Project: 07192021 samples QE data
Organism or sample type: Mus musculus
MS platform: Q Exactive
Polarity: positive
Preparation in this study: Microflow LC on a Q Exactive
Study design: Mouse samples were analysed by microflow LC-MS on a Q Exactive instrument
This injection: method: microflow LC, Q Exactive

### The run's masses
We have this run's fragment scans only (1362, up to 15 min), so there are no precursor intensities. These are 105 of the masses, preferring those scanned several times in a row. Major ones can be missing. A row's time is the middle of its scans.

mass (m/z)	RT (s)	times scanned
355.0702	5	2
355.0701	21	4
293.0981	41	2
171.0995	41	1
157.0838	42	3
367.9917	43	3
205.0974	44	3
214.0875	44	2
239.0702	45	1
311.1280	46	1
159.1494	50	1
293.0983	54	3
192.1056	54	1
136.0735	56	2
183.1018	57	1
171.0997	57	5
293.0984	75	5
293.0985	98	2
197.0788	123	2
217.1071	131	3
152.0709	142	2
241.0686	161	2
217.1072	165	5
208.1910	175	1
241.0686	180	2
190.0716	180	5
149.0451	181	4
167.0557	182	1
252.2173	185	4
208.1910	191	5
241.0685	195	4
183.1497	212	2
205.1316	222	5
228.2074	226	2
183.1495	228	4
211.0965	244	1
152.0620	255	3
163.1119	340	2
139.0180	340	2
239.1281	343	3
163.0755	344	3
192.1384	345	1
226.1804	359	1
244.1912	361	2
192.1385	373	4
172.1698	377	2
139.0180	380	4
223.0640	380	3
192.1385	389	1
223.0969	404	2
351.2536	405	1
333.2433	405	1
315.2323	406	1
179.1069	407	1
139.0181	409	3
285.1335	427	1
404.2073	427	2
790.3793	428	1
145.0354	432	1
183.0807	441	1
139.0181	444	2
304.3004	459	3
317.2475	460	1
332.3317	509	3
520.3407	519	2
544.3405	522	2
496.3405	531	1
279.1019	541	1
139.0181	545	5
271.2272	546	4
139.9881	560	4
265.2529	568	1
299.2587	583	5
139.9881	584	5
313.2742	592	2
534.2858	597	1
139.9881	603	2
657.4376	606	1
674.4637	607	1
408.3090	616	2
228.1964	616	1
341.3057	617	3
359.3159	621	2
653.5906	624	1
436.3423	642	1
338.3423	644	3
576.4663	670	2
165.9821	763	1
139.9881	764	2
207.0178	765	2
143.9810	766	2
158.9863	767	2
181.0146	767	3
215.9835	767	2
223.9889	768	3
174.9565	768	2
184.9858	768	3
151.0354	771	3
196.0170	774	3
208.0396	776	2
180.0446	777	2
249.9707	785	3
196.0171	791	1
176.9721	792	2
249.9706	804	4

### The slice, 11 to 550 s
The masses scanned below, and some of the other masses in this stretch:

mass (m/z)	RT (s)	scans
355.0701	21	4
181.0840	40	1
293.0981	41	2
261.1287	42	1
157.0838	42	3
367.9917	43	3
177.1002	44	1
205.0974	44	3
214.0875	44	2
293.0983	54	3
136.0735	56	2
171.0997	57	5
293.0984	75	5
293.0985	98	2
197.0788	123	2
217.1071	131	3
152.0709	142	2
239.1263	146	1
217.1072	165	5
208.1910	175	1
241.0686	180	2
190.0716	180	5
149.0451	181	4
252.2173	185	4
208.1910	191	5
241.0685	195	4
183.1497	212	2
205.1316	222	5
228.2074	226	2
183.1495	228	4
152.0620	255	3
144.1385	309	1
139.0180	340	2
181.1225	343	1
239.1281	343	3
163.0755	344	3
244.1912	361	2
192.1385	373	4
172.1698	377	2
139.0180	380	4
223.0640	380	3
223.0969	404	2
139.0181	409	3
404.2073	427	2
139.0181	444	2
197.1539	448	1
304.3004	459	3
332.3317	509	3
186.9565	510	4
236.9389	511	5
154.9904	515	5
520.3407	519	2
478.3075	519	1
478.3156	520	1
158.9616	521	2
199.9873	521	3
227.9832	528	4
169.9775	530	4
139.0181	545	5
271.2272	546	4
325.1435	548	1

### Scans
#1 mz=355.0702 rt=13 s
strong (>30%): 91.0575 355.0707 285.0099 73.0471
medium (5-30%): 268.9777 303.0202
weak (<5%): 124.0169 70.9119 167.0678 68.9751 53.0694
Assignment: Reads as siloxane background ion.

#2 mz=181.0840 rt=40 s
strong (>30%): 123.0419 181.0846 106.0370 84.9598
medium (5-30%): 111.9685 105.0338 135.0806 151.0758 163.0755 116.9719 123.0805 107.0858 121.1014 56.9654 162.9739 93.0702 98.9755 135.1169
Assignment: Ion formula probably C8H14NaO3+. The call may need more than this one scan.

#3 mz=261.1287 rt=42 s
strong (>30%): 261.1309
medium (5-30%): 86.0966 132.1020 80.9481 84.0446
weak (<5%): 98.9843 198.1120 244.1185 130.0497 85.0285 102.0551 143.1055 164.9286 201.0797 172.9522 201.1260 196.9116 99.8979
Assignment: Unknown.

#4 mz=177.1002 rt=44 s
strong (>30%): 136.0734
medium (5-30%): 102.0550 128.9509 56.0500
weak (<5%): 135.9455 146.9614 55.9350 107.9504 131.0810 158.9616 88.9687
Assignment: Unknown.

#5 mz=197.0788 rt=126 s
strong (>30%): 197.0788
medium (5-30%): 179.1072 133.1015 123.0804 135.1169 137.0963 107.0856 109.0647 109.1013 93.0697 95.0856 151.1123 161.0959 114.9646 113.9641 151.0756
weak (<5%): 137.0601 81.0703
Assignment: Ion formula probably C8H14NaO4+.

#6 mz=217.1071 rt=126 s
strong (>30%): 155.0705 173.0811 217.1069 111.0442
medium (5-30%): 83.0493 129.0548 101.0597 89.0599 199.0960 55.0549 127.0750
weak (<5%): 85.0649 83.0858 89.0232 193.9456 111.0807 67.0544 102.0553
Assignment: Tentatively Lactone G (AA-DEG), O=C1CCCCC(=O)OCCOCCO1 (C10H16O5, [M+H]+).
Chance of each structure for C10H16O5 [M+H]+: 62% Lactone G (AA-DEG), O=C1CCCCC(=O)OCCOCCO1; 38% none of these
Peaks: 55.0549 C4H7+ (loss of C6H10O5); 83.0493 C5H7O+ (loss of C5H10O4); 89.0599 C4H9O2+ (loss of C6H8O3); 101.0597 C5H9O2+ (loss of C5H8O3); 111.0442 C6H7O2+ (loss of C4H10O3); 127.0750 C7H11O2+ (loss of C3H6O3); 129.0548 C6H9O3+ (loss of C4H8O2); 155.0705 C8H11O3+ (loss of C2H6O2); 173.0811 C8H13O4+ (loss of C2H4O); 199.0960 C10H15O4+ (loss of H2O); 217.1069 C10H17O5+ precursor

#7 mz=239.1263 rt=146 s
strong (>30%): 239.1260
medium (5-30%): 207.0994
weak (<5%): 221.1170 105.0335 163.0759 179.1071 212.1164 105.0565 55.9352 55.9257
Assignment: Likely formula C11H20O4 ([M+Na]+, ion C11H20NaO4+). A better scan would help confirm this.
Peaks: 105.0335 C7H5O+; 179.1071 C11H15O2+; 207.0994 C10H16NaO3+ (loss of CH4O); 239.1260 C11H20NaO4+ precursor

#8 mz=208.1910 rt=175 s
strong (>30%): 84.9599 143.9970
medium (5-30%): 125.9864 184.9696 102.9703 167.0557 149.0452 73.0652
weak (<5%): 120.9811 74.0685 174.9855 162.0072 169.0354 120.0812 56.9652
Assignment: Ion formula probably C10H26NO3+. The call may need more than this one scan. Some main peaks are unassigned, so the spectrum may be mixed.

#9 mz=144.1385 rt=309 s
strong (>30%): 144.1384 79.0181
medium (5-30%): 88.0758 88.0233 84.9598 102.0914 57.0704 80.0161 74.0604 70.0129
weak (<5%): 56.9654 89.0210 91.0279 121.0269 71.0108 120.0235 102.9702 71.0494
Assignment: Likely formula C8H17NO ([M+H]+, ion C8H18NO+).

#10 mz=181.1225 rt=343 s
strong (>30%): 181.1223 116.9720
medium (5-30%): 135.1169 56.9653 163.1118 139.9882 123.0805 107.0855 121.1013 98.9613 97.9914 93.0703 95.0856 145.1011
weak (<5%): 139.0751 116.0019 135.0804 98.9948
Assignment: Likely Dihydroactinidiolide, CC1(C)CCCC2(C)OC(=O)C=C12 (C11H16O2, [M+H]+).
Chance of each structure for C11H16O2 [M+H]+: 81% Dihydroactinidiolide, CC1(C)CCCC2(C)OC(=O)C=C12; 19% none of these
Peaks: 93.0703 C7H9+ (loss of C4H8O2); 95.0856 C7H11+ (loss of C4H6O2); 107.0855 C8H11+ (loss of C3H6O2); 121.1013 C9H13+ (loss of C2H4O2); 123.0805 C8H11O+ (loss of C3H6O); 135.0804 C9H11O+ (loss of C2H6O); 135.1169 C10H15+ (loss of CH2O2); 139.0751 C8H11O2+ (loss of C3H6); 145.1011 C11H13+ (loss of 2 H2O); 163.1118 C11H15O+ (loss of H2O); 181.1223 C11H17O2+ precursor

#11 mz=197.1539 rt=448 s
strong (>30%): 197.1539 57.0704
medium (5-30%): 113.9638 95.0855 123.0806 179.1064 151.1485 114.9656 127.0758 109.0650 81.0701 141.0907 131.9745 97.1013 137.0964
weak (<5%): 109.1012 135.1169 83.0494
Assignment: Likely formula C12H20O2 ([M+H]+, ion C12H21O2+).
Peaks: 57.0704 C4H9+ (loss of C8H12O2); 81.0701 C6H9+ (loss of C6H12O2); 83.0494 C5H7O+ (loss of C7H14O); 95.0855 C7H11+ (loss of C5H10O2); 97.1013 C7H13+ (loss of C5H8O2); 109.0650 C7H9O+ (loss of C5H12O); 109.1012 C8H13+ (loss of C4H8O2); 123.0806 C8H11O+ (loss of C4H10O); 127.0758 C7H11O2+ (loss of C5H10); 135.1169 C10H15+ (loss of C2H6O2); 137.0964 C9H13O+ (loss of C3H8O); 141.0907 C8H13O2+ (loss of C4H8); 151.1485 C11H19+ (loss of CH2O2); 197.1539 C12H21O2+ precursor

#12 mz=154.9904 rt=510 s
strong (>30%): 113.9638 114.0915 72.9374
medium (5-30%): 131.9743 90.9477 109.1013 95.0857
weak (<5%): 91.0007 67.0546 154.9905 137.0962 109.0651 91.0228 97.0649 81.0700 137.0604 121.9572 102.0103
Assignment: Probably not a sample metabolite as such: iron adduct ion, FeC4H7N2O+.

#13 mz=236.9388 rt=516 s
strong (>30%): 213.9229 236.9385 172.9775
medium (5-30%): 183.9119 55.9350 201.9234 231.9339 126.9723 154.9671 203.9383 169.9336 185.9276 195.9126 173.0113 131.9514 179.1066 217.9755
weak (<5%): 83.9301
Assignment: Reads as inorganic or metal-containing ion.

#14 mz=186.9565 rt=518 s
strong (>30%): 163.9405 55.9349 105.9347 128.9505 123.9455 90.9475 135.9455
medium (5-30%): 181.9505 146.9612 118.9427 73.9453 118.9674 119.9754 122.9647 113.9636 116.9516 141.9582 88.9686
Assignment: Reads as inorganic or metal-containing ion.

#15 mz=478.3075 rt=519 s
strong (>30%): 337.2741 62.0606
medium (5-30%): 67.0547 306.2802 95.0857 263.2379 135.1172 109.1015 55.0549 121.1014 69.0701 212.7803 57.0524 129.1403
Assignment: Tentative formulas, best first: C27H45NO4P+ 0.58; C29H40N3O3+ 0.41. Top candidate: [M+H]+ of C27H44NO4P. Assuming C27H45NO4P+: fragment formulas: 306.2802 C20H36NO+, 263.2379 C18H31O+, 135.1172 C10H15+, 121.1014 C9H13+, 109.1015 C8H13+, 95.0857 C7H11+, 69.0701 C5H9+, 67.0547 C5H7+, 62.0606 C2H8NO+, 55.0549 C4H7+.

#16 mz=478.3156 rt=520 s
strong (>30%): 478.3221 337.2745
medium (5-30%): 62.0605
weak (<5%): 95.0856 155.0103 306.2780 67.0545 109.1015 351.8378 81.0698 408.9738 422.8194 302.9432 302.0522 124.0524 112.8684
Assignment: Unassigned.

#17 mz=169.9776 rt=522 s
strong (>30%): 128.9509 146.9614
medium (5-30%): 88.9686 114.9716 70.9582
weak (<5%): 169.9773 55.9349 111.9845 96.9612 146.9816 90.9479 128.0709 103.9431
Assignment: Reads as inorganic or metal-containing ion.

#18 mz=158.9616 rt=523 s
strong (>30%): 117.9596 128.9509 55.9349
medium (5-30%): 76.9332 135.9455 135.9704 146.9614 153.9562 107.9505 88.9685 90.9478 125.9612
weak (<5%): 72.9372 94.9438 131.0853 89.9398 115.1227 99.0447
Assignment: Reads as salt cluster ion.

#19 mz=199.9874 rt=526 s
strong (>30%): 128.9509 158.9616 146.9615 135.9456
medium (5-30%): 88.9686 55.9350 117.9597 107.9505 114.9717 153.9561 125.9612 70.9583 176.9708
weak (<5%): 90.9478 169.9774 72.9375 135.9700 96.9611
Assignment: Reads as inorganic or metal-containing ion.

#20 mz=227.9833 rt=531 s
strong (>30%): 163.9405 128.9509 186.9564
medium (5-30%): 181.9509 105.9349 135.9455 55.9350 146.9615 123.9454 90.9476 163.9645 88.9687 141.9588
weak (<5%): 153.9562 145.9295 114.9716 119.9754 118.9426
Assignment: Reads as inorganic or metal-containing ion.

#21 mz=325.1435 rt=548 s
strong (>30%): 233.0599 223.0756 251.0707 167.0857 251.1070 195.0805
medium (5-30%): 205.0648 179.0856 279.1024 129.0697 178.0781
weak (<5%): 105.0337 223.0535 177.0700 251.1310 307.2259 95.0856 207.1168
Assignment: Likely formula C20H20O4 ([M+H]+, ion C20H21O4+).
Chance of each structure for C20H20O4 [M+H]+: 34% diethyl (E)-2,3-diphenylbut-2-enedioate, CCOC(=O)C(=C(C(=O)OCC)c1ccccc1)c1ccccc1; 66% none of these
Peaks: 105.0337 C7H5O+; 129.0697 C10H9+ (loss of C10H12O4); 167.0857 C13H11+ (loss of C7H10O4); 179.0856 C14H11+ (loss of C6H10O4); 195.0805 C14H11O+ (loss of C6H10O3); 205.0648 C15H9O+ (loss of C5H12O3); 223.0756 C15H11O2+ (loss of C5H10O2); 251.0707 C16H11O3+ (loss of C4H10O); 251.1070 C17H15O2+ (loss of C3H6O2); 279.1024 C18H15O3+ (loss of C2H6O)

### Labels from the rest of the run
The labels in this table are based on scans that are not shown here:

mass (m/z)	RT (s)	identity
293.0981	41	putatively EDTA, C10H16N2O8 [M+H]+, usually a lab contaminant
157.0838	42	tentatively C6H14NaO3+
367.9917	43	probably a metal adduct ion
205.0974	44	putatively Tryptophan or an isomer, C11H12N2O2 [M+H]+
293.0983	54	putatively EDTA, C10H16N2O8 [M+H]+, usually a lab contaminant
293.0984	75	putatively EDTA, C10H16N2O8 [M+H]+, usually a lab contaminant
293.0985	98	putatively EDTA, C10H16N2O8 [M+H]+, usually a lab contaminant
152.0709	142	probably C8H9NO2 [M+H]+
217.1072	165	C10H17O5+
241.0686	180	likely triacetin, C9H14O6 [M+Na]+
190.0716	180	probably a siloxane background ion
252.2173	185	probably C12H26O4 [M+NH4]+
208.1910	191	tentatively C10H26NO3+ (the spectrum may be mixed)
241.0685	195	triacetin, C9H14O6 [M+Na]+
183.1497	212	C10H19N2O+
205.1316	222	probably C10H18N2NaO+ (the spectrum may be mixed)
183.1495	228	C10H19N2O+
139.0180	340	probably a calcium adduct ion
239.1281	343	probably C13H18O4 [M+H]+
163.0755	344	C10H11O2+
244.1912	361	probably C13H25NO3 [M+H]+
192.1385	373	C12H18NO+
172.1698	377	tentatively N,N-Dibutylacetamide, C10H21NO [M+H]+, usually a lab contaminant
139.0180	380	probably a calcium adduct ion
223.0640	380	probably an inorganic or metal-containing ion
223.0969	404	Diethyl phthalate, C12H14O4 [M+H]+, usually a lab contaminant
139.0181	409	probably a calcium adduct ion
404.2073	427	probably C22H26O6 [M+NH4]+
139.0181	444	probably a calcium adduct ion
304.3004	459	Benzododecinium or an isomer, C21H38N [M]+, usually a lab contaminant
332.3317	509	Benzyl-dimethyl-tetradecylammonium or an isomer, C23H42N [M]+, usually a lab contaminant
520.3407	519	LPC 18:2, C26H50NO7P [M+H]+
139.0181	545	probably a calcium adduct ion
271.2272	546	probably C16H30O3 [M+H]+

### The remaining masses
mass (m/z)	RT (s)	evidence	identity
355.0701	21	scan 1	probably a siloxane background ion
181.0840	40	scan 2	tentatively C8H14NaO3+
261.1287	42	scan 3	not assigned
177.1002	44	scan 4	not assigned
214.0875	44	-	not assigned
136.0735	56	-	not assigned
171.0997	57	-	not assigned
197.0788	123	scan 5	tentatively C8H14NaO4+
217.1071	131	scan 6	tentatively Lactone G (AA-DEG), C10H16O5 [M+H]+, usually a lab contaminant
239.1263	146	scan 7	probably C11H20O4 [M+Na]+
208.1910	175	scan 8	tentatively C10H26NO3+ (the spectrum may be mixed)
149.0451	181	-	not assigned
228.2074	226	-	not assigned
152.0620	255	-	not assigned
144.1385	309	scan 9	probably C8H17NO [M+H]+
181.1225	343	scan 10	likely Dihydroactinidiolide, C11H16O2 [M+H]+
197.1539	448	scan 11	probably C12H20O2 [M+H]+
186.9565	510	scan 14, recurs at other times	probably an inorganic or metal-containing ion (perhaps background, or a peak's tail)
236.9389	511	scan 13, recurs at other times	probably an inorganic or metal-containing ion (perhaps background, or a peak's tail)
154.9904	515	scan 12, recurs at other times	probably an iron adduct ion (perhaps background, or a peak's tail)
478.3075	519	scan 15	not assigned
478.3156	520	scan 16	not assigned
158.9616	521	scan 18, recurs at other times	probably a salt cluster ion (perhaps background, or a peak's tail)
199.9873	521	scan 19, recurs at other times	probably an inorganic or metal-containing ion (perhaps background, or a peak's tail)
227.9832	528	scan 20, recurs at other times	probably an inorganic or metal-containing ion (perhaps background, or a peak's tail)
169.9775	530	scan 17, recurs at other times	probably an inorganic or metal-containing ion (perhaps background, or a peak's tail)
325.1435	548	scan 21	probably C20H20O4 [M+H]+